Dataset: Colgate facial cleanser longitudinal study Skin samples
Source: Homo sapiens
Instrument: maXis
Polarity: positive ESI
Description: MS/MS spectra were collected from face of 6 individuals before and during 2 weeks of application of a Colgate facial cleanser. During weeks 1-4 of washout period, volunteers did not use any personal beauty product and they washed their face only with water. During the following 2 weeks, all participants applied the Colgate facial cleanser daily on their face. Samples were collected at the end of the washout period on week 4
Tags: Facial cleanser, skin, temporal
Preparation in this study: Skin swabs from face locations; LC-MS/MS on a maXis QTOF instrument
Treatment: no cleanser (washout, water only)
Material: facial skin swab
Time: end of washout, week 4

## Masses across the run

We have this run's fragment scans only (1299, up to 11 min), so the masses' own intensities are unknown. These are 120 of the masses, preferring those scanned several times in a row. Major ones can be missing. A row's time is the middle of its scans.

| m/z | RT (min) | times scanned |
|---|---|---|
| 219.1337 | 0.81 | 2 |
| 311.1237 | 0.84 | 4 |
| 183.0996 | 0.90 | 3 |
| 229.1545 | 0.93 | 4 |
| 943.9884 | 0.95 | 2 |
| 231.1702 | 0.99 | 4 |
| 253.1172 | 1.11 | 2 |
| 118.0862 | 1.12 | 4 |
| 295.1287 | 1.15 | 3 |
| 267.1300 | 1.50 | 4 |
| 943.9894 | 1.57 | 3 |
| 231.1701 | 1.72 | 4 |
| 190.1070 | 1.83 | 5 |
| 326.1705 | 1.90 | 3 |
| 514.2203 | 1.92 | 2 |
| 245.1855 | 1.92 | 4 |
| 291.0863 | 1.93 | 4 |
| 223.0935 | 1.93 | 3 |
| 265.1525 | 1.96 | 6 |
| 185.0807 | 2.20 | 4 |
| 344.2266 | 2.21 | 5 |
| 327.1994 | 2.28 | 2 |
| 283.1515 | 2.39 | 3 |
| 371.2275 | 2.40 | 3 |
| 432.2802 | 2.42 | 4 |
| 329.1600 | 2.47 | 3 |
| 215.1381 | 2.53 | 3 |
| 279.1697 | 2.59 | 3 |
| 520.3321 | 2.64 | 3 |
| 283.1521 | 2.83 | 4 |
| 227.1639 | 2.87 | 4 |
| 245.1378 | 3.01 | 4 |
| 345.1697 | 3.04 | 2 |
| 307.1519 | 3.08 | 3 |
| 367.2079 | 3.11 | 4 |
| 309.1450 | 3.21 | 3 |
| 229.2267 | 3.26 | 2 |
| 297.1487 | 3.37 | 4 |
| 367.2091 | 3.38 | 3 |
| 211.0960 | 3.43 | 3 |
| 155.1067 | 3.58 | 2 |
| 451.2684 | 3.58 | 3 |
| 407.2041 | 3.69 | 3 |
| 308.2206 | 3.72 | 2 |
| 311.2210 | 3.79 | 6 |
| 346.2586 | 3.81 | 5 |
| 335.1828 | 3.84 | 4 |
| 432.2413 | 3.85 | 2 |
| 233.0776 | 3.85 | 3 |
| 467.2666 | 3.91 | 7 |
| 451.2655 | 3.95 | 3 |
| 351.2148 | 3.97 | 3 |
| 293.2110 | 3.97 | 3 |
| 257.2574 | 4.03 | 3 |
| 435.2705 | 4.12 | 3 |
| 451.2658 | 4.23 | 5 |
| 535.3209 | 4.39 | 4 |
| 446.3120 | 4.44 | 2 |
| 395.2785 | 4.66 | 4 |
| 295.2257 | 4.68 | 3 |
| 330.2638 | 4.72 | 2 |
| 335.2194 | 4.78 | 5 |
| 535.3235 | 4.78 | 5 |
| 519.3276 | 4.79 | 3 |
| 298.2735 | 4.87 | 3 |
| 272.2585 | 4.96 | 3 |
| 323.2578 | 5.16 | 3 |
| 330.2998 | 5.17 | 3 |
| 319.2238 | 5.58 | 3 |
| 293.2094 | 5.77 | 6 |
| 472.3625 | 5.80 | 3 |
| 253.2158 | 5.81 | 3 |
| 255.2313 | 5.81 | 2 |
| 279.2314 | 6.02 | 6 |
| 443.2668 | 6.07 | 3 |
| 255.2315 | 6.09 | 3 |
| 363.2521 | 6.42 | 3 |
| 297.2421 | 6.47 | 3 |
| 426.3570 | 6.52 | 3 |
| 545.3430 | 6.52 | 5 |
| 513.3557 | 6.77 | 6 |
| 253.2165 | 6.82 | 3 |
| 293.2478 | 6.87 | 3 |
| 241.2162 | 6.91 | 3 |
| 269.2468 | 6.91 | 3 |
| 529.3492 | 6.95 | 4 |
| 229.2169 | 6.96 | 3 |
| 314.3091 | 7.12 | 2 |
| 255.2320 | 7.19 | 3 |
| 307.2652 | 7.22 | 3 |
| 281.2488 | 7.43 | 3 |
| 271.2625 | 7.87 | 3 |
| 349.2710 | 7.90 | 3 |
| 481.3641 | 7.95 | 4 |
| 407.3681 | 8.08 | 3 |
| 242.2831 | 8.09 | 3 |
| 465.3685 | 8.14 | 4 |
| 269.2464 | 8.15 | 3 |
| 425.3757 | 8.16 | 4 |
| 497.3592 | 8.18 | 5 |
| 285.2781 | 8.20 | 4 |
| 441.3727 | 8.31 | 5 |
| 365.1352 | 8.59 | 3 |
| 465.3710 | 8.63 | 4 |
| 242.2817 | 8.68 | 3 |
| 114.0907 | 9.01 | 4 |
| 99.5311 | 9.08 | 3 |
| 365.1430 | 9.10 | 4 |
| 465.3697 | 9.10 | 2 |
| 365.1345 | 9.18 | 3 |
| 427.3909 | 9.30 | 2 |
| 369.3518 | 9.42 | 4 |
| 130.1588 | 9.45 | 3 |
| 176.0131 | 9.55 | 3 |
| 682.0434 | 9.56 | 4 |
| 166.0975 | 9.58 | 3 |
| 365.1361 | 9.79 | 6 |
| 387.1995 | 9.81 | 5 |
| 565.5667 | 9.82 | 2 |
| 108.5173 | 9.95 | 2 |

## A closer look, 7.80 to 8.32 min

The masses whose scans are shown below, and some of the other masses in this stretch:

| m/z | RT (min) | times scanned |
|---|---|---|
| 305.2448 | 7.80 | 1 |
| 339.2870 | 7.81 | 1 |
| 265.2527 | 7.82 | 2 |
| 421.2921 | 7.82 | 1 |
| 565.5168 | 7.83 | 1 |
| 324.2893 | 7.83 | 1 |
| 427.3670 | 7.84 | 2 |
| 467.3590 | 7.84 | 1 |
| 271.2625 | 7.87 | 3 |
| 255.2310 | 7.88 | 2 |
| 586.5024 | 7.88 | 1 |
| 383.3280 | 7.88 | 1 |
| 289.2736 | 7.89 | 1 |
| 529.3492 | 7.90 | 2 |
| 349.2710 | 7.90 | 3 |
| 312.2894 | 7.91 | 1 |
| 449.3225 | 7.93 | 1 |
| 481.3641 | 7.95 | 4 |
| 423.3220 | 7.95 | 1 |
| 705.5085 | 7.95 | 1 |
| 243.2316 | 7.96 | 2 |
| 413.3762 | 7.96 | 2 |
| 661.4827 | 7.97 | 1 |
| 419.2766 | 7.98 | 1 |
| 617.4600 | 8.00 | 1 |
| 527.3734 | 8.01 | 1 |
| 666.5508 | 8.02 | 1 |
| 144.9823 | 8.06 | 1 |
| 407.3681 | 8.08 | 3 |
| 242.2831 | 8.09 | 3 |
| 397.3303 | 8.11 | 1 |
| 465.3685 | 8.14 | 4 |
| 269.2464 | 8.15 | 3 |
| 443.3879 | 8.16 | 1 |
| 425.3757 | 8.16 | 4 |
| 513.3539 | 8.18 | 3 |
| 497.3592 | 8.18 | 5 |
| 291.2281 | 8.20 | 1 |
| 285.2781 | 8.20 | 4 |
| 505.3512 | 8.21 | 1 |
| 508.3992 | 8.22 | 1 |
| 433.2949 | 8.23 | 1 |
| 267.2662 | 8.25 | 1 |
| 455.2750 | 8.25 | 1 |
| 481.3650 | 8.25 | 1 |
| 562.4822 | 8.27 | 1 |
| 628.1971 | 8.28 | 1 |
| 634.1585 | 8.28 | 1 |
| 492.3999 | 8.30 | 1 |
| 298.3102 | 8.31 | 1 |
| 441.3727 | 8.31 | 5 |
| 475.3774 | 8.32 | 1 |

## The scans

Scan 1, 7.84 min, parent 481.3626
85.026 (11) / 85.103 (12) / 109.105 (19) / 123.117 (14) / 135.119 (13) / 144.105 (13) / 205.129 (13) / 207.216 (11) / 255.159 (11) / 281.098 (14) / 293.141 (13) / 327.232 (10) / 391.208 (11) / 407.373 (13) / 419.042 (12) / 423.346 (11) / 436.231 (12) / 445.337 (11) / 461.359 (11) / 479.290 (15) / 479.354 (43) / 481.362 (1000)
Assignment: Precursor loses HF to 461.359. By mass alone: 123.117 C9H15+.

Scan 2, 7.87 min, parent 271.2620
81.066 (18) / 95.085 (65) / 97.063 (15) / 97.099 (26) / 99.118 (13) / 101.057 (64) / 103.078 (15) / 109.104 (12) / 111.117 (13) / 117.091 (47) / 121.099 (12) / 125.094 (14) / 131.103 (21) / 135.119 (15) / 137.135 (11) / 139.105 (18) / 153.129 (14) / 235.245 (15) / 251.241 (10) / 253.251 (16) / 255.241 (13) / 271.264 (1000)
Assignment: Ion formula C17H35O2+; adduct and structure open.

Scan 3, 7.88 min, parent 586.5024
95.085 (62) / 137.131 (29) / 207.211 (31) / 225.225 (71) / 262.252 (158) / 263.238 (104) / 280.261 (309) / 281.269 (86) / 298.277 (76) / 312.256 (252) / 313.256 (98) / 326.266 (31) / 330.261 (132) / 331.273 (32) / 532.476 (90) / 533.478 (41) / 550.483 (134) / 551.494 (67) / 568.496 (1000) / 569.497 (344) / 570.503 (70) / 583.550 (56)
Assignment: A weak lead: Cer 34:1;O5, C34H67NO6, [M+H]+.
Assigned peaks: 568.496 C34H66NO5+ (loss of H2O); 550.483 C34H64NO4+ (loss of 2 H2O); 532.476 C34H62NO3+ (loss of 3 H2O); 330.261 C18H36NO4+; 280.261 C18H34NO+; 263.238 C18H31O+; 262.252 C18H32N+; 95.085 C7H11+

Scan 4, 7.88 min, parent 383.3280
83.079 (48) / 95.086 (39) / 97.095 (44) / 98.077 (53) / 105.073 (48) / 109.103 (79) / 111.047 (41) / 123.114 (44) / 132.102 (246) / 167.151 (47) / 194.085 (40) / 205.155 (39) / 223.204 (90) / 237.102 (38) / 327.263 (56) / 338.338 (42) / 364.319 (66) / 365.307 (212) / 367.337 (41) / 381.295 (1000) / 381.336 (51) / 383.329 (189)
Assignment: Ion formula probably C27H43O+. A better scan would help confirm this. Much of the strong signal is not assigned to this ion.

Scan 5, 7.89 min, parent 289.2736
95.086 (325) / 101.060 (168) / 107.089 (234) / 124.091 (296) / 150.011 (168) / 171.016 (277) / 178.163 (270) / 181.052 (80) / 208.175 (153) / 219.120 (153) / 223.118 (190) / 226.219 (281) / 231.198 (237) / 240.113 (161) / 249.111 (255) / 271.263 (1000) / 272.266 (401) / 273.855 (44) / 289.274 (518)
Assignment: Ion formula probably C17H37O3+. Another ion of the same compound would help confirm this.

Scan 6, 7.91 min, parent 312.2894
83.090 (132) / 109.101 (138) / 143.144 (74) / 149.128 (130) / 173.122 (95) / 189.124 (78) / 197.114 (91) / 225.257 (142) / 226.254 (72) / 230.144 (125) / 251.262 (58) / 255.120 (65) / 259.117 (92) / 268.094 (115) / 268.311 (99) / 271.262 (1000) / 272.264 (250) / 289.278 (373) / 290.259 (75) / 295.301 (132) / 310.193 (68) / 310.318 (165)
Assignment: Ion formula C19H38NO2+; adduct and structure open.

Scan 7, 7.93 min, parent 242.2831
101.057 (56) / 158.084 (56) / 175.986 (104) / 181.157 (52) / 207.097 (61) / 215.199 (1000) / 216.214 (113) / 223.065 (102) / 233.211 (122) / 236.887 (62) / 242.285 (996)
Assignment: Ion formula probably C16H36N+. Much of the strong signal is not assigned to this ion.

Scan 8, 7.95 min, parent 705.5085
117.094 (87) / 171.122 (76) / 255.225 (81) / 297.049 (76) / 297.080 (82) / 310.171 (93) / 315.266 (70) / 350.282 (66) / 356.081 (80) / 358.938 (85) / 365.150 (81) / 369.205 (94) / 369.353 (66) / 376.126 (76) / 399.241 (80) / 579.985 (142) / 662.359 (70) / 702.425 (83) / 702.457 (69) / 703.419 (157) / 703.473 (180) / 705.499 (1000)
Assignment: Ion formula probably C36H74NaO11+. Another ion of the same compound would help confirm this.

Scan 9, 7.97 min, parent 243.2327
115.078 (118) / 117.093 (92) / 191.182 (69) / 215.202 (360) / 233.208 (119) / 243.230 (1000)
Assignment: Ion formula probably C15H31O2+. A better scan would help confirm this.

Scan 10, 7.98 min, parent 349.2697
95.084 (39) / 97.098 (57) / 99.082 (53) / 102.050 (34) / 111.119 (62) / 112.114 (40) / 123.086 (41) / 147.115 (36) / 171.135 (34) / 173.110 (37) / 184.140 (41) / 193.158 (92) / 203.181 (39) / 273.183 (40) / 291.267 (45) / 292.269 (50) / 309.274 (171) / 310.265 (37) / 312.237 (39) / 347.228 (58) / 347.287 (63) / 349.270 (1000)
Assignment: Ion formula C20H38NaO3+; adduct and structure open. Another ion of the same compound would help confirm this.

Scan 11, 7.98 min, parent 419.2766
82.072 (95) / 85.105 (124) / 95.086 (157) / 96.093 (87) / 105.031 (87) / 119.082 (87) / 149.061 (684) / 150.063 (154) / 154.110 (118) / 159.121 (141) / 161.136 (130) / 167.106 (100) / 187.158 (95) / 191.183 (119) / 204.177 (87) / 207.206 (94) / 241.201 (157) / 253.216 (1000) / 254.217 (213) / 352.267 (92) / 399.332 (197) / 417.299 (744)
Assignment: Ion formula probably C25H39O5+. A better scan would help confirm this.

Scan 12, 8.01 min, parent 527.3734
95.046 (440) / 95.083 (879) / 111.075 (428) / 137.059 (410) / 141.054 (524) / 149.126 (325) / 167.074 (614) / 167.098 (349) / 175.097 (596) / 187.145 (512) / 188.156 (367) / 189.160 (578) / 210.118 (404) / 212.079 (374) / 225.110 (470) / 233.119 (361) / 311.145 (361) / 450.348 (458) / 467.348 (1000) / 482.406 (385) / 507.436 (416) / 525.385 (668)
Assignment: Ion formula probably C33H51O5+. A better scan would help confirm this. Much of the strong signal is not assigned to this ion.

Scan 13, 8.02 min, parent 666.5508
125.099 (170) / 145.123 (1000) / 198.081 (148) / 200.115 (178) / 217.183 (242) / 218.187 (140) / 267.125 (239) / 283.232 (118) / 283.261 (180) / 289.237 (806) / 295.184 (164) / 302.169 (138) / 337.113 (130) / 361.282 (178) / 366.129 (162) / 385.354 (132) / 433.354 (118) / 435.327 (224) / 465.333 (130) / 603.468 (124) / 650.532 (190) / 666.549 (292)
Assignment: Ion formula probably C36H76NO9+. A better scan would help confirm this.

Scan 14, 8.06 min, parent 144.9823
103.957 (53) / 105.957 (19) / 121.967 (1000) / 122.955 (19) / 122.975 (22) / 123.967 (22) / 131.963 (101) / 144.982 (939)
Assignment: Likely inorganic or metal-containing ion.

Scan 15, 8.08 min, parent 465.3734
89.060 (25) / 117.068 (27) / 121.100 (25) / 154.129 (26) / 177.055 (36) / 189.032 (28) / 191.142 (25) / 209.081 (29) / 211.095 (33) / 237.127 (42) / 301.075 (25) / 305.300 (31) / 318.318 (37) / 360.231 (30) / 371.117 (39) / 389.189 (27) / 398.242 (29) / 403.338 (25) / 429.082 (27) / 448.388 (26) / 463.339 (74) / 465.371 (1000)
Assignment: By mass alone: 89.060 C4H9O2+.

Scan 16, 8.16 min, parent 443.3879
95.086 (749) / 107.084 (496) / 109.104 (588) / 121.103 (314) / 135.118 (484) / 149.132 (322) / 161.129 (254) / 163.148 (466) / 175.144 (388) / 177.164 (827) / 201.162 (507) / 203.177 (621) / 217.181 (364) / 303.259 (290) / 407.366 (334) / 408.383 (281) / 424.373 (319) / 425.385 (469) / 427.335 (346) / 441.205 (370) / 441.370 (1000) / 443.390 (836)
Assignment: Ion formula C30H51O2+; adduct and structure open.

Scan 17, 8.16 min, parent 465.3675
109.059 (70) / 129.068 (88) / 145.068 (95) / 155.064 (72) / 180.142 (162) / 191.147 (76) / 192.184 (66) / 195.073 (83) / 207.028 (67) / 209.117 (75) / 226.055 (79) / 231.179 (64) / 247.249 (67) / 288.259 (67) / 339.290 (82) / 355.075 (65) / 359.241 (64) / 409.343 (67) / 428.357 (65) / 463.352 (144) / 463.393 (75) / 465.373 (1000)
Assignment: Ion formula probably C30H50NaO2+. Another ion of the same compound would help confirm this.

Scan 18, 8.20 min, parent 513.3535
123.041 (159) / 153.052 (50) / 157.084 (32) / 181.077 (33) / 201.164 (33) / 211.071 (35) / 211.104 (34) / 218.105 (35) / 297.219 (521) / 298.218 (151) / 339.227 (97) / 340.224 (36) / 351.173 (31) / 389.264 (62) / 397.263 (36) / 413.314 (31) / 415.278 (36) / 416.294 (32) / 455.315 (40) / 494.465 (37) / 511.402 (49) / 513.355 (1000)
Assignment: Ion formula probably C32H49O5+. A better scan would help confirm this.
Assigned peaks: 513.355 C32H49O5+ precursor; 455.315 C29H43O4+ (loss of C3H6O); 297.219 C21H29O+; 201.164 C15H21+

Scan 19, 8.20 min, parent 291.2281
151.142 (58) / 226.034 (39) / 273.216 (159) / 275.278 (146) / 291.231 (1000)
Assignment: Ion formula C17H32NaO2+; adduct and structure open. Another ion of the same compound would help confirm this.

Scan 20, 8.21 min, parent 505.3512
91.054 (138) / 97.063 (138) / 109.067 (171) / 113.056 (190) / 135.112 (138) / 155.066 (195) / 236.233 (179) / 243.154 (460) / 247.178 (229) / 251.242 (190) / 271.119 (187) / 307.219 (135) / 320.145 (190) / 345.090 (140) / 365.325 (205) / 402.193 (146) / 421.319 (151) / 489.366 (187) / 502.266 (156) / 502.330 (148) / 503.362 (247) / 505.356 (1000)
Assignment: By mass alone: 135.112 C5H15N2O2+, 91.054 C7H7+.

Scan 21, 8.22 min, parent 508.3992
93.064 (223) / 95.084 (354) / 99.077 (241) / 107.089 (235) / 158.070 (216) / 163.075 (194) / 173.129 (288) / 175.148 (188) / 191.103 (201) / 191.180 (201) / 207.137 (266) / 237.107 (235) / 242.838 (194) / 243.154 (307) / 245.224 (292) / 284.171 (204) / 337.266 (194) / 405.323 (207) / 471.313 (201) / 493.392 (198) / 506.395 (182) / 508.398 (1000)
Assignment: Ion formula probably C30H54NO5+.

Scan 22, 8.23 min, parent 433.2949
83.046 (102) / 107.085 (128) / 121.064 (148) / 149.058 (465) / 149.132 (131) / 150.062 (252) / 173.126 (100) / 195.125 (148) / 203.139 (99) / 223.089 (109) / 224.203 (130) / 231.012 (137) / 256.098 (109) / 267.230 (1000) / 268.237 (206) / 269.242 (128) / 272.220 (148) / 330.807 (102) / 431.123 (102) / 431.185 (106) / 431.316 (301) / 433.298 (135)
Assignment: Ion formula probably C26H41O5+.

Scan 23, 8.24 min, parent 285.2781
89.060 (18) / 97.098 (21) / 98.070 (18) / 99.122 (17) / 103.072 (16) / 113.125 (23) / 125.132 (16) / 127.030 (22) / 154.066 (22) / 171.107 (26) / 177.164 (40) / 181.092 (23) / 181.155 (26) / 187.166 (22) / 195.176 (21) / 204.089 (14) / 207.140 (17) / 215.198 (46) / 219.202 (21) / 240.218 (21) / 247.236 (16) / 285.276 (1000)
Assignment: Ion formula probably C18H37O2+.

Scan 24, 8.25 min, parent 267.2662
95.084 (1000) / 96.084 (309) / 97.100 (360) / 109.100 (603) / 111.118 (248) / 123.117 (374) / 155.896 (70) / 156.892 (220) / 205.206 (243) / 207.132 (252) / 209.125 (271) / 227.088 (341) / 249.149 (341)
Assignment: Ion formula C18H35O+; adduct and structure open. A better scan would help confirm this.
Assigned peaks: 123.117 C9H15+ (loss of C9H20O); 109.100 C8H13+ (loss of C10H22O); 97.100 C7H13+ (loss of C11H22O); 95.084 C7H11+ (loss of C11H24O)

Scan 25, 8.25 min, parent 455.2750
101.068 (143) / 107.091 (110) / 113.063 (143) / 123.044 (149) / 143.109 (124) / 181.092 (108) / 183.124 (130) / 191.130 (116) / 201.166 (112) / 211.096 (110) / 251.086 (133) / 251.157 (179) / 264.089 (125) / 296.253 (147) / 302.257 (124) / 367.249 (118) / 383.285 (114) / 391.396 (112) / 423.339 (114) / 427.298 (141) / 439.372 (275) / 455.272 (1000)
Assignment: Ion formula probably C26H40NaO5+. Another ion of the same compound would help confirm this. Much of the strong signal is not assigned to this ion.

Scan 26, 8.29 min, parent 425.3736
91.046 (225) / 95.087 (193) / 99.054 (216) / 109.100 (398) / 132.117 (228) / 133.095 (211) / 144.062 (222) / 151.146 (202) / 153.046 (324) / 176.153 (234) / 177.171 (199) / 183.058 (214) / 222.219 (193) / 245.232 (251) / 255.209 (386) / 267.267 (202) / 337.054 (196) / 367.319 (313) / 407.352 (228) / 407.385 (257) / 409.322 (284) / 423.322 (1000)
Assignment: Ion formula probably C30H49O+. A better scan would help confirm this. Much of the strong signal is not assigned to this ion.

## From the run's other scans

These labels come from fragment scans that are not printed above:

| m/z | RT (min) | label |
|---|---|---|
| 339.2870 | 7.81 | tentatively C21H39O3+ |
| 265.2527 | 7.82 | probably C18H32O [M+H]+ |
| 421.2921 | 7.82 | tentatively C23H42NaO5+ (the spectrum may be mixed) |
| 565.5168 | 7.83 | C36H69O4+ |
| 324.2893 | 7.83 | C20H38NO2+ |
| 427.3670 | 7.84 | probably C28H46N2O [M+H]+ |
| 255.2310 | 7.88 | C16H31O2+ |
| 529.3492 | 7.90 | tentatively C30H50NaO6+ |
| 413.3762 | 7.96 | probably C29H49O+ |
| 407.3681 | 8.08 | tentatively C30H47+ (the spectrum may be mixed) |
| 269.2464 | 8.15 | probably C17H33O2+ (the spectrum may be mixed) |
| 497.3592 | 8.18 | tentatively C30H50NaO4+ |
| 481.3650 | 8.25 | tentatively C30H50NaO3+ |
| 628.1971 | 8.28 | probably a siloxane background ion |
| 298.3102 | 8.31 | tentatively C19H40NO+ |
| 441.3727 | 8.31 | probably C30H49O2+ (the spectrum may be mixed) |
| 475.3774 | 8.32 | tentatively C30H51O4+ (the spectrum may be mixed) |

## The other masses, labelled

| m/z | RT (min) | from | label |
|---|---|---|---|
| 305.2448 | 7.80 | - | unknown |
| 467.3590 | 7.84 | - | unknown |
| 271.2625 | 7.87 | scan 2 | probably C17H35O2+ |
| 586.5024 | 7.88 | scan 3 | tentatively Cer 34:1;O5, C34H67NO6 [M+H]+ |
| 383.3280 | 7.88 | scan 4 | tentatively C27H43O+ (the spectrum may be mixed) |
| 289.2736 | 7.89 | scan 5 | tentatively C17H37O3+ |
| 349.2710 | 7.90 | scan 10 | probably C20H38NaO3+ |
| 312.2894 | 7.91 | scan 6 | probably C19H38NO2+ |
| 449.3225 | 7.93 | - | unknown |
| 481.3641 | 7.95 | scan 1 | unknown |
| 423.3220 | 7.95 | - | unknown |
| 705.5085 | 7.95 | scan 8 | tentatively C36H74NaO11+ |
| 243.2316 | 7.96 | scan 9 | tentatively C15H31O2+ |
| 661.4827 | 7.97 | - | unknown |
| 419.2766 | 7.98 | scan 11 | tentatively C25H39O5+ |
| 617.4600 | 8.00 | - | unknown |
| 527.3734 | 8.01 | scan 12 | tentatively C33H51O5+ (the spectrum may be mixed) |
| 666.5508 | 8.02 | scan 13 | tentatively C36H76NO9+ |
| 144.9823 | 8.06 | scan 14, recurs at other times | probably an inorganic or metal-containing ion (perhaps background, or a peak's tail) |
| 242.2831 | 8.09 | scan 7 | tentatively C16H36N+ (the spectrum may be mixed) |
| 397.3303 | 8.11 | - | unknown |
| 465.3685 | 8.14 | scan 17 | tentatively C30H50NaO2+ |
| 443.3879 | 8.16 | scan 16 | probably C30H51O2+ |
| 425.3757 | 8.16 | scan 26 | tentatively C30H49O+ (the spectrum may be mixed) |
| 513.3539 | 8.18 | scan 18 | tentatively C32H49O5+ |
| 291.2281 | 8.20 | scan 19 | probably C17H32NaO2+ |
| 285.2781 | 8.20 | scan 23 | tentatively C18H37O2+ |
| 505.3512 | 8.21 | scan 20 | unknown |
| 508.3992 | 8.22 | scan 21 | tentatively C30H54NO5+ |
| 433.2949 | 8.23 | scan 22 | tentatively C26H41O5+ |
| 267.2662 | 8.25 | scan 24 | probably C18H35O+ |
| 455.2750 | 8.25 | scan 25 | tentatively C26H40NaO5+ (the spectrum may be mixed) |
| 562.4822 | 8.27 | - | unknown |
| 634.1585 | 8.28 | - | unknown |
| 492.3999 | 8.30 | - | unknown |